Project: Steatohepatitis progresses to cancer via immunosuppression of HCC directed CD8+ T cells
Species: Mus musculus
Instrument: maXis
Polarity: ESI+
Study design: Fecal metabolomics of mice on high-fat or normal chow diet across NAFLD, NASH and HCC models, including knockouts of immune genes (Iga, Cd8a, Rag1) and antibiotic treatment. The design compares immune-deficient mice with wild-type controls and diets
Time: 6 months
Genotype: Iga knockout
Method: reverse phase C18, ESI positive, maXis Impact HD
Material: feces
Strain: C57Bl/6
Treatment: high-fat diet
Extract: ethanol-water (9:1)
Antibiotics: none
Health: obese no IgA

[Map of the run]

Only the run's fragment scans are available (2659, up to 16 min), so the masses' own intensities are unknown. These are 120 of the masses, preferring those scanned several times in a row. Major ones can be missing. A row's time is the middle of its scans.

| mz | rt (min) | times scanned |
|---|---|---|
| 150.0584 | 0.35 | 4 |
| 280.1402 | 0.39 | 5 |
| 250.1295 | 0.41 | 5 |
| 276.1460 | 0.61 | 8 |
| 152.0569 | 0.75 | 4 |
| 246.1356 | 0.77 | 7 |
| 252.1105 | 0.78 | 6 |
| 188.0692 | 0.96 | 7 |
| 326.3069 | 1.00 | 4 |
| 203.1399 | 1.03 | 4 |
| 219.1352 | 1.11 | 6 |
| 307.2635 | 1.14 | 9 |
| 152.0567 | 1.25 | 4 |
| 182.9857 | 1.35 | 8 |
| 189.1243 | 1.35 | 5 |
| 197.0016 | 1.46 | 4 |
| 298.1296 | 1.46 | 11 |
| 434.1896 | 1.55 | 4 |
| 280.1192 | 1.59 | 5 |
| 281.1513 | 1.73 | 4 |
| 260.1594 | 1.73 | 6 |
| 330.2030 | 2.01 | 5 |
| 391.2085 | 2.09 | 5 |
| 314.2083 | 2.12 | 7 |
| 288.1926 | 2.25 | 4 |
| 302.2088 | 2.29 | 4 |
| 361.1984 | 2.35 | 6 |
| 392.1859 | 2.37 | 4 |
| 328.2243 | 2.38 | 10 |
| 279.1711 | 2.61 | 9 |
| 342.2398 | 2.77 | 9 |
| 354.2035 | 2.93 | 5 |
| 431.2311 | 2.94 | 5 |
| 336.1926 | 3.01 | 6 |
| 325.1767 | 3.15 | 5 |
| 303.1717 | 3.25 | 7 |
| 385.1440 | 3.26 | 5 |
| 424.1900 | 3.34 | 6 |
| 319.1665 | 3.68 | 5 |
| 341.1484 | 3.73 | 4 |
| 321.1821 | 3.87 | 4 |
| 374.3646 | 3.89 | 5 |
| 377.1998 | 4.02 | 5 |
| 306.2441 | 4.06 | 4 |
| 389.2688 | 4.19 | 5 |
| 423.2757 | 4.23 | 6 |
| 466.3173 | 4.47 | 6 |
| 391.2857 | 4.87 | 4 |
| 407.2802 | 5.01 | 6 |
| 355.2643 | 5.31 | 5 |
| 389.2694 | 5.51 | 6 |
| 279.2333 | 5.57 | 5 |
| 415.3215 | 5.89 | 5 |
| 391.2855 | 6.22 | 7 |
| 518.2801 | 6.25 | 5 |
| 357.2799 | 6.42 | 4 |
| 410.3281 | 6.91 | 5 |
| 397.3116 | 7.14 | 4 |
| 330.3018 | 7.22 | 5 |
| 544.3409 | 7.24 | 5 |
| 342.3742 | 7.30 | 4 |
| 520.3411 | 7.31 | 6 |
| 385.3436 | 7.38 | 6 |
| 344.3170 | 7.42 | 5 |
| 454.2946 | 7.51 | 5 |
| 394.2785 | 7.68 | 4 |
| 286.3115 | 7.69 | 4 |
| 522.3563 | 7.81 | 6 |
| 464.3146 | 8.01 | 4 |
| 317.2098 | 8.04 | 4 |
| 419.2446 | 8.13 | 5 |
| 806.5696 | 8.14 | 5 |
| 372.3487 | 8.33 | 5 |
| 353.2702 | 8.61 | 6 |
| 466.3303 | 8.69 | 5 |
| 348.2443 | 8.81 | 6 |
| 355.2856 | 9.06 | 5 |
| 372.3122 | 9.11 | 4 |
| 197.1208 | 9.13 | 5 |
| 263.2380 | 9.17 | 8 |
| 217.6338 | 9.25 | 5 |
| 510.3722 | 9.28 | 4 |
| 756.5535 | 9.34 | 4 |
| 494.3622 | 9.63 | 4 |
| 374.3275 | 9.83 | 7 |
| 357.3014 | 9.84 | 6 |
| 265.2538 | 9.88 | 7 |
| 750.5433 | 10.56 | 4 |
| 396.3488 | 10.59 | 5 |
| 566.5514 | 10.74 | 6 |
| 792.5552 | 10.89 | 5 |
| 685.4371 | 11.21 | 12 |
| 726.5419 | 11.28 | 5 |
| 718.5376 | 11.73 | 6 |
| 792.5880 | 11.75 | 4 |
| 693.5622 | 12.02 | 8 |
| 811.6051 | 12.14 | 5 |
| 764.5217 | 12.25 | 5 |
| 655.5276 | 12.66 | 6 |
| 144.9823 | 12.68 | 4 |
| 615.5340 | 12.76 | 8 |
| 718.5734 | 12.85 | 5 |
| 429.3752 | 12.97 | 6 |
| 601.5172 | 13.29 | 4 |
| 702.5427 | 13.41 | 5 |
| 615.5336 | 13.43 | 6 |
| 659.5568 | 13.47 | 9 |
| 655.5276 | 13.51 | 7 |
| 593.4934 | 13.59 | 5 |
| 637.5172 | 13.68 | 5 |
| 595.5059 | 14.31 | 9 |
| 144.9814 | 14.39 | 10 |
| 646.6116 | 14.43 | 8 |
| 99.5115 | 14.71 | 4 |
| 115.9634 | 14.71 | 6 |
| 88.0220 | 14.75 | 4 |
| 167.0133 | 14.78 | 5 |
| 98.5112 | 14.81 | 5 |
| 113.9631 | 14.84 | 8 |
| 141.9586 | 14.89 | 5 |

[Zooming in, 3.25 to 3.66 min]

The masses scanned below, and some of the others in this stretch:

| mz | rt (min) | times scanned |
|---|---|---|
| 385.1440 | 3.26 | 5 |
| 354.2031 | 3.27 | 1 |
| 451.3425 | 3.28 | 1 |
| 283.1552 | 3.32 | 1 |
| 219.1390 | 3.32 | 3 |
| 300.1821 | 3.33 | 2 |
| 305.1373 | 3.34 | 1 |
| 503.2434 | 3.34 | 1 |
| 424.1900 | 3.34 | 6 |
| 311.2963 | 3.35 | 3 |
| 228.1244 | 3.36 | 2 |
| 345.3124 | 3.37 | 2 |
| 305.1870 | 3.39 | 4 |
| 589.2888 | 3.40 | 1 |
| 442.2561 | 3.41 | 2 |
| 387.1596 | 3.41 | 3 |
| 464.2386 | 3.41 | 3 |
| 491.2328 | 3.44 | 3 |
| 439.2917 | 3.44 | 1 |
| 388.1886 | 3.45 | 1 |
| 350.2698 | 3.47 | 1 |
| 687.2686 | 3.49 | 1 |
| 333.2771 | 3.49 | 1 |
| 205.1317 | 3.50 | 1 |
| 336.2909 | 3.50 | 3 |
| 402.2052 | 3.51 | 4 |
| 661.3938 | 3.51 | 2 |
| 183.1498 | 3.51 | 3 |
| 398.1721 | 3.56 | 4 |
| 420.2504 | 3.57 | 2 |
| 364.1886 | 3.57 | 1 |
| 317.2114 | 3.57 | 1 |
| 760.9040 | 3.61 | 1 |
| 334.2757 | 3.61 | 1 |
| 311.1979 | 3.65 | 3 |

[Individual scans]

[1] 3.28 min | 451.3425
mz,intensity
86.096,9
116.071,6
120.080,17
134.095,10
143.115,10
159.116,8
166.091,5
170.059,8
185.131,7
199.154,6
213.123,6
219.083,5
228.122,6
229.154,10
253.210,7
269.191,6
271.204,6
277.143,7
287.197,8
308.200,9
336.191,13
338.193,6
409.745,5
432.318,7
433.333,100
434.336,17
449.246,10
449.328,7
Fragments with one fitting formula: 159.116 C12H15+, 120.080 C8H10N+, 116.071 C5H10NO2+, 86.096 C5H12N+. Possible markers: 120.080 (phenylalanine immonium). Formula: undetermined. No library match.

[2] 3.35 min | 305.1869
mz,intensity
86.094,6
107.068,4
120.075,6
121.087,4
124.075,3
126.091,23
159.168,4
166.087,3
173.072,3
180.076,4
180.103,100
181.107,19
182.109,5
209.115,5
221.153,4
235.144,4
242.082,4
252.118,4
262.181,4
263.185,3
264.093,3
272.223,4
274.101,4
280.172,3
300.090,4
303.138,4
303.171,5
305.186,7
Tentative composition C17H25N2O3+.

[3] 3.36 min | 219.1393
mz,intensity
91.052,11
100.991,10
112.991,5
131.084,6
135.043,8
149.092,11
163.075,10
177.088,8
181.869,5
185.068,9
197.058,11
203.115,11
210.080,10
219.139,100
The ion is C14H19O2+. This scan alone may not settle the call.

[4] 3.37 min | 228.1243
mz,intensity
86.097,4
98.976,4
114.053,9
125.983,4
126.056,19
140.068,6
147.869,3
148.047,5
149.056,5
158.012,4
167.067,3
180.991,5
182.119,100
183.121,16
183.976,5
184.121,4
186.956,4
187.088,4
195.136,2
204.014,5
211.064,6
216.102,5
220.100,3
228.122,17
The ion is C11H18NO4+. This scan alone may not settle the call.

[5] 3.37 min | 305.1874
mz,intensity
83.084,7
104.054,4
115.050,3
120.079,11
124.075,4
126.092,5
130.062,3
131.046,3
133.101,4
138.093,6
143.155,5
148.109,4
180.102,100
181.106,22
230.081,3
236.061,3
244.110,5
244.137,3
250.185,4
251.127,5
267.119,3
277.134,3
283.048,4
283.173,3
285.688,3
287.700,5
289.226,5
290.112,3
Ion C17H25N2O3+, likely [M+H]+ of C17H24N2O3; structure open. This scan alone may not settle the call.
Fragment ions: m/z 124.075 C7H10NO+; m/z 126.092 C7H12NO+; m/z 133.101 C10H13+; m/z 143.155 C8H19N2+; m/z 180.102 C10H14NO2+

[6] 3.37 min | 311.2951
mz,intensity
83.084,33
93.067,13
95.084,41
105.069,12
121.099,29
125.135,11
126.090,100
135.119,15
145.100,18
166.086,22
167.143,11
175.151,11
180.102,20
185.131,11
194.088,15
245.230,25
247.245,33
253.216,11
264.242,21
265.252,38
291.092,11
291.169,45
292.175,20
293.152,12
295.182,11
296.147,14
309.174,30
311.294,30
Tentative composition C20H39O2+. Some main peaks are unassigned, so the spectrum may be mixed.

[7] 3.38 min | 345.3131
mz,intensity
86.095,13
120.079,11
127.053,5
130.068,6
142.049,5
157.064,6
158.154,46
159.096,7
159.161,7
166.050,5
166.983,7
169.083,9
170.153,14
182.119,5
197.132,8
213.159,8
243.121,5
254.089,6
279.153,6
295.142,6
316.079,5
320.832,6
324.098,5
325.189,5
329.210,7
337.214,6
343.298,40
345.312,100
Fragments with one fitting formula: 158.154 C9H20NO+, 142.049 C6H8NO3+. Formula: undetermined. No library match.

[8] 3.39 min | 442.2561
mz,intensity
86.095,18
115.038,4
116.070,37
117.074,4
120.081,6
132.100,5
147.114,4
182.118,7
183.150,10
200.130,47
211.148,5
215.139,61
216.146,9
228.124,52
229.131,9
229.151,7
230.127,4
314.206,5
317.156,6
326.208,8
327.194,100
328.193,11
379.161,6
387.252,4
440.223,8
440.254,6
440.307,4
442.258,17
Tentatively COC(=O)CCC(=O)NC(CC(C)C)C(=O)NC(C(=O)N1CCCC1C(=O)O)C(C)C or a related isomer (C21H35N3O7, [M+H]+). Likely class: Carboxylic acids and derivatives.
Possible structures for C21H35N3O7 [M+H]+ (probability): COC(=O)CCC(=O)NC(CC(C)C)C(=O)NC(C(=O)N1CCCC1C(=O)O)C(C)C: 0.11; CC(C)CC(NC(=O)CCCC(=O)O)C(=O)NC(C(=O)N1CCCC1C(=O)O)C(C)C (in silico): 0.03; something else: 0.86
Fragment ions: m/z 120.081 C8H10N+; m/z 182.118 C10H16NO2+; m/z 183.150 C10H19N2O+; m/z 211.148 C16H19+; m/z 215.139 C10H19N2O3+; m/z 228.124 C11H18NO4+; m/z 314.206 C15H28N3O4+; m/z 327.194 C19H25N3O2+•; m/z 442.258 C21H36N3O7+ (precursor)

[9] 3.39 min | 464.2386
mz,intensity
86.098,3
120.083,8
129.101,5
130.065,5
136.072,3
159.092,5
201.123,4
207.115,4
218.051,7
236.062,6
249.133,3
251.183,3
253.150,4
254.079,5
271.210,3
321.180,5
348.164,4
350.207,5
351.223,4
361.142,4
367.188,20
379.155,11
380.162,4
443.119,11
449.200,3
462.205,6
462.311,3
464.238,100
Appears at about the same time as scan 8, and the two masses fit one molecule, C21H35N3O7, as [M+H]+ there and [M+Na]+ here. So this ion is probably C21H35N3NaO7+.

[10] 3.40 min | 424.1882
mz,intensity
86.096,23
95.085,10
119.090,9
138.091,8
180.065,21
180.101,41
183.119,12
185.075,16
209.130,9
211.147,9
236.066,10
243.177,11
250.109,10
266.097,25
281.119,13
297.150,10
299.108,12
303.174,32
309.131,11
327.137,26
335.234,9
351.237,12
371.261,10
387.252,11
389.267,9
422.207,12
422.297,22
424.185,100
Fragments with one fitting formula: 95.085 C7H11+, 86.096 C5H12N+. Possible markers: 86.096 (leucine or isoleucine immonium). Formula: undetermined. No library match.

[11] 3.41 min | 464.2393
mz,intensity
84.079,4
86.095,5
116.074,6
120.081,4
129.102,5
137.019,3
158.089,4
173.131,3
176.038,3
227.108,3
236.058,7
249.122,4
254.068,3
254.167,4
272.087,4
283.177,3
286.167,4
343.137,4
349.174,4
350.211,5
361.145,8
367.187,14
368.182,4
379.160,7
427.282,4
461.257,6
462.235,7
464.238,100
Comes out with scan 8, and together they fit one molecule, C21H35N3O7, as [M+H]+ there and [M+Na]+ here. Tentatively COC(=O)CCC(=O)NC(CC(C)C)C(=O)NC(C(=O)N1CCCC1C(=O)O)C(C)C or a related isomer (C21H35N3O7, [M+Na]+). Likely class: Carboxylic acids and derivatives. Another ion of the same compound would help confirm this.
Fragment ions: m/z 86.095 C5H12N+; m/z 120.081 C8H10N+; m/z 129.102 C6H13N2O+; m/z 137.019 C2H5N2O5+; m/z 227.108 C15H15O2+; m/z 236.058 C14H8N2O2+•; m/z 249.122 C13H17N2O3+; m/z 254.167 C18H22O+•; m/z 272.087 C10H14N3O6+; m/z 283.177 C16H24N2NaO+; m/z 343.137 C14H21N3O7+•; m/z 367.187 C18H27N2O6+ (loss of C3H8NNaO); m/z 379.160 C17H26NNaO7+•; m/z 464.238 C21H35N3NaO7+ (precursor)

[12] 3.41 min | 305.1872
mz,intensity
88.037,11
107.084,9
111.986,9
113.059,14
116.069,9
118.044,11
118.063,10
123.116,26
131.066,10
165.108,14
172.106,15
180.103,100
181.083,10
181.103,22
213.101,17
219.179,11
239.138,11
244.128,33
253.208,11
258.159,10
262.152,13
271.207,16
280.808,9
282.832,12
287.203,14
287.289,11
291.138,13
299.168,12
Tentative composition C17H25N2O3+. This scan alone may not settle the call. Some main peaks are unassigned, so the spectrum may be mixed.

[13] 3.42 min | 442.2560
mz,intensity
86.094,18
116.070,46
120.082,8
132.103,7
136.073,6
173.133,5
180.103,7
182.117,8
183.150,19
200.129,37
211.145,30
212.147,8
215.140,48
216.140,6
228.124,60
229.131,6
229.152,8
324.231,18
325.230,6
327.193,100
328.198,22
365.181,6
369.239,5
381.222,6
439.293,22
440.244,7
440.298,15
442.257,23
Tentatively COC(=O)CCC(=O)NC(CC(C)C)C(=O)NC(C(=O)N1CCCC1C(=O)O)C(C)C or a related isomer (C21H35N3O7, [M+H]+).
Possible structures for C21H35N3O7 [M+H]+ (probability): COC(=O)CCC(=O)NC(CC(C)C)C(=O)NC(C(=O)N1CCCC1C(=O)O)C(C)C: 0.11; CC(C)CC(NC(=O)CCCC(=O)O)C(=O)NC(C(=O)N1CCCC1C(=O)O)C(C)C (in silico): 0.03; something else: 0.86
Fragment ions: m/z 116.070 C5H10NO2+; m/z 132.103 C6H14NO2+; m/z 182.117 C10H16NO2+; m/z 183.150 C10H19N2O+; m/z 200.129 C10H18NO3+; m/z 211.145 C11H19N2O2+; m/z 228.124 C11H18NO4+; m/z 324.231 C19H32O4+•; m/z 327.193 C16H27N2O5+; m/z 369.239 C19H33N2O5+ (loss of C2H3NO2); m/z 442.257 C21H36N3O7+ (precursor)

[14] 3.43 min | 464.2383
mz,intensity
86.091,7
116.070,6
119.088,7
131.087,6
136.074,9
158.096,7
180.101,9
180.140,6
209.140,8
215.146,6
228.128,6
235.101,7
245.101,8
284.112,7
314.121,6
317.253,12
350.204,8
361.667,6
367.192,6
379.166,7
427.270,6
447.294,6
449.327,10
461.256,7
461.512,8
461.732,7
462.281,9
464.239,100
Comes out with scan 8, and together they fit one molecule, C21H35N3O7, as [M+H]+ there and [M+Na]+ here. So this ion is probably C21H35N3NaO7+.

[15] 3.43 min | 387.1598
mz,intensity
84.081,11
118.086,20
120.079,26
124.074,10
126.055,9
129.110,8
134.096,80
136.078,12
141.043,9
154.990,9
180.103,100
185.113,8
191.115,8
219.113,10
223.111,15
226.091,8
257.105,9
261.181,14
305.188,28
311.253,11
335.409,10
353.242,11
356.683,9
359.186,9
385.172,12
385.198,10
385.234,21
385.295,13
Fragments with one fitting formula: 134.096 C9H12N+, 126.055 C6H8NO2+, 118.086 C5H12NO2+, 84.081 C5H10N+. Formula: undetermined. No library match.

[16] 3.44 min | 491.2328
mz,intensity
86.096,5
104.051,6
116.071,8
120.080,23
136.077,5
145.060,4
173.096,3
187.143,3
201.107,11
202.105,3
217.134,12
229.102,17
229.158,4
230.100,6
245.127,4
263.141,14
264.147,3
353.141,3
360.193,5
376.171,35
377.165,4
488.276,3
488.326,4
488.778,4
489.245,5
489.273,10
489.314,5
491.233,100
Ion C24H35N4O5S+, likely [M+H]+ of C24H34N4O5S; structure open. Likely class: Polypeptides.
Possible structures for C24H34N4O5S [M+H]+ (probability): CSCCC(N)C(=O)N1CCCC1C(=O)NC(Cc1ccccc1)C(=O)N1CCCC1C(=O)O (in silico): 0.22; something else: 0.78
Fragment ions: m/z 86.096 C5H12N+; m/z 116.071 C5H10NO2+; m/z 120.080 C8H10N+; m/z 136.077 C8H10NO+; m/z 145.060 C5H9N2O3+; m/z 173.096 C12H13O+; m/z 187.143 C9H19N2O2+; m/z 217.134 C13H17N2O+; m/z 229.102 C18H13+; m/z 229.158 C16H21O+; m/z 230.100 C14H16NS+; m/z 263.141 C17H17N3+•; m/z 353.141 C18H25O5S+; m/z 360.193 C19H26N3O4+; m/z 491.233 C24H35N4O5S+ (precursor)

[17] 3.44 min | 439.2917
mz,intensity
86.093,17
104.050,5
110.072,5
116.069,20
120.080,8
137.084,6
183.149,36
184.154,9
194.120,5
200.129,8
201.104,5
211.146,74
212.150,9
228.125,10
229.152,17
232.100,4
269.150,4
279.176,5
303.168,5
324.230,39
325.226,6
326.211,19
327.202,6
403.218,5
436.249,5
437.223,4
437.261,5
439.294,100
Fragments with one fitting formula: 120.080 C8H10N+, 104.050 C7H6N+. Formula: undetermined. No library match.

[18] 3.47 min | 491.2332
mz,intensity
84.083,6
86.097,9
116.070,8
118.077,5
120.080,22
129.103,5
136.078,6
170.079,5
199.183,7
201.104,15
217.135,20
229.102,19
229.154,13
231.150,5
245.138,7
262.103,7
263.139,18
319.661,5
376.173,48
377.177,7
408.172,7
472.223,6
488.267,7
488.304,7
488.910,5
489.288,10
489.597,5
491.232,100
Tentative composition C24H35N4O5S+.
Fragment ions: m/z 86.097 C5H12N+; m/z 116.070 C5H10NO2+; m/z 118.077 C9H10+•; m/z 129.103 C6H13N2O+; m/z 170.079 C6H10N4O2+•; m/z 201.104 C9H17N2OS+; m/z 229.102 C18H13+; m/z 229.154 C11H21N2O3+; m/z 231.150 C14H19N2O+; m/z 245.138 C12H21O5+; m/z 262.103 C15H18O2S+•; m/z 263.139 C14H19N2O3+; m/z 376.173 C18H24N4O5+•; m/z 408.172 C23H26N3O2S+; m/z 491.232 C24H35N4O5S+ (precursor)

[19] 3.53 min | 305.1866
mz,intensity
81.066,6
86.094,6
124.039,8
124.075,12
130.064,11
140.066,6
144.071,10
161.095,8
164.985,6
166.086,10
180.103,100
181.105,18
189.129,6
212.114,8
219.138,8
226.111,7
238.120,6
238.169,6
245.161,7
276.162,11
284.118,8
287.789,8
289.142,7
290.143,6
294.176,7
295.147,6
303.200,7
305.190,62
Fragments with one fitting formula: 124.039 C6H6NO2+. Tentative formulas, best first: C17H25N2O3+ 0.18. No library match.

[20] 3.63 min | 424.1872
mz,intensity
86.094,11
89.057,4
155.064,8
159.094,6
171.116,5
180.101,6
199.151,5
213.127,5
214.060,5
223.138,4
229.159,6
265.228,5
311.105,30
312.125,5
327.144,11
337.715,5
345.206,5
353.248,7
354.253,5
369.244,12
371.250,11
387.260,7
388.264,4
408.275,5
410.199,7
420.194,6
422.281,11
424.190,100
Fragments with one fitting formula: 171.116 C13H15+. Formula: undetermined. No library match.

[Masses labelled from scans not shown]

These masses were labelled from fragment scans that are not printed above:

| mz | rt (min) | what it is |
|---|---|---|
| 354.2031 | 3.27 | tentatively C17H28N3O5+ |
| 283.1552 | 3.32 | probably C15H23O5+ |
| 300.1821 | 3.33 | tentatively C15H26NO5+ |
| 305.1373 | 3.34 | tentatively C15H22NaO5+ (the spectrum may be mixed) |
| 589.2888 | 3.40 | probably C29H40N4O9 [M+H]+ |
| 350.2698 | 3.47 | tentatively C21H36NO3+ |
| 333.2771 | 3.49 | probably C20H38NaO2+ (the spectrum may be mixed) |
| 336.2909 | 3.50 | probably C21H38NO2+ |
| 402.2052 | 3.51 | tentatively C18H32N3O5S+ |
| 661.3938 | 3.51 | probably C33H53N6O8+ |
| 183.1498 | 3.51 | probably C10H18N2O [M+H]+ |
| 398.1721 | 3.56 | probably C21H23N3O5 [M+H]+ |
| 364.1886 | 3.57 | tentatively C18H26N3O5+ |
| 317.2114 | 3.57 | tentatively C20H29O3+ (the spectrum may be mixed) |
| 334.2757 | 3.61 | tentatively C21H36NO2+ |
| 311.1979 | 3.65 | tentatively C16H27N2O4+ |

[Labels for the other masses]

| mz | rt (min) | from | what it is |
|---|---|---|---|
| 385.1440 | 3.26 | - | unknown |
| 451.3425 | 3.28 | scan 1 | unknown |
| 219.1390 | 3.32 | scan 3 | probably C14H19O2+ |
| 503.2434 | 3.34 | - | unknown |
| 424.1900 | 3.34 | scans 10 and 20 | unknown |
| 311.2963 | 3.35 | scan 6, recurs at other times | tentatively C20H39O2+ (the spectrum may be mixed) (perhaps background, or a peak's tail) |
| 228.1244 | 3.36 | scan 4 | probably C11H18NO4+ |
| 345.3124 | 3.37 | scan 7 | unknown |
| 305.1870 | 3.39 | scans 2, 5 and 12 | probably C17H24N2O3 [M+H]+ |
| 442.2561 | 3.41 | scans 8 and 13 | tentatively COC(=O)CCC(=O)NC(CC(C)C)C(=O)NC(C(=O)N1CCCC1C(=O)O)C(C)C or an isomer, C21H35N3O7 [M+H]+ |
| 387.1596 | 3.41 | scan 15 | unknown |
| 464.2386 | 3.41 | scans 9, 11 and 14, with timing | probably [M+Na]+ of the molecule that gives 442.2561 (C21H35N3O7) |
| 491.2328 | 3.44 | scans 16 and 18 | probably C24H34N4O5S [M+H]+ |
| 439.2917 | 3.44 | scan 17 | unknown |
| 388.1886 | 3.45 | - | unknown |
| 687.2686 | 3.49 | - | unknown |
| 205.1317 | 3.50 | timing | probably [M+Na]+ of the molecule that gives 183.1498 (C10H18N2O) |
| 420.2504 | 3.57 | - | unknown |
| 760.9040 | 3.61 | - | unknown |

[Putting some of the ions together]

- At 3.41 min, 2 masses probably come from one molecule, tentatively COC(=O)CCC(=O)NC(CC(C)C)C(=O)NC(C(=O)N1CCCC1C(=O)O)C(C)C or an isomer (C21H35N3O7): 442.2561 [M+H]+ and 464.2386 [M+Na]+.
- At 3.51 min, 2 masses probably come from one molecule, C10H18N2O: 183.1498 [M+H]+ and 205.1317 [M+Na]+.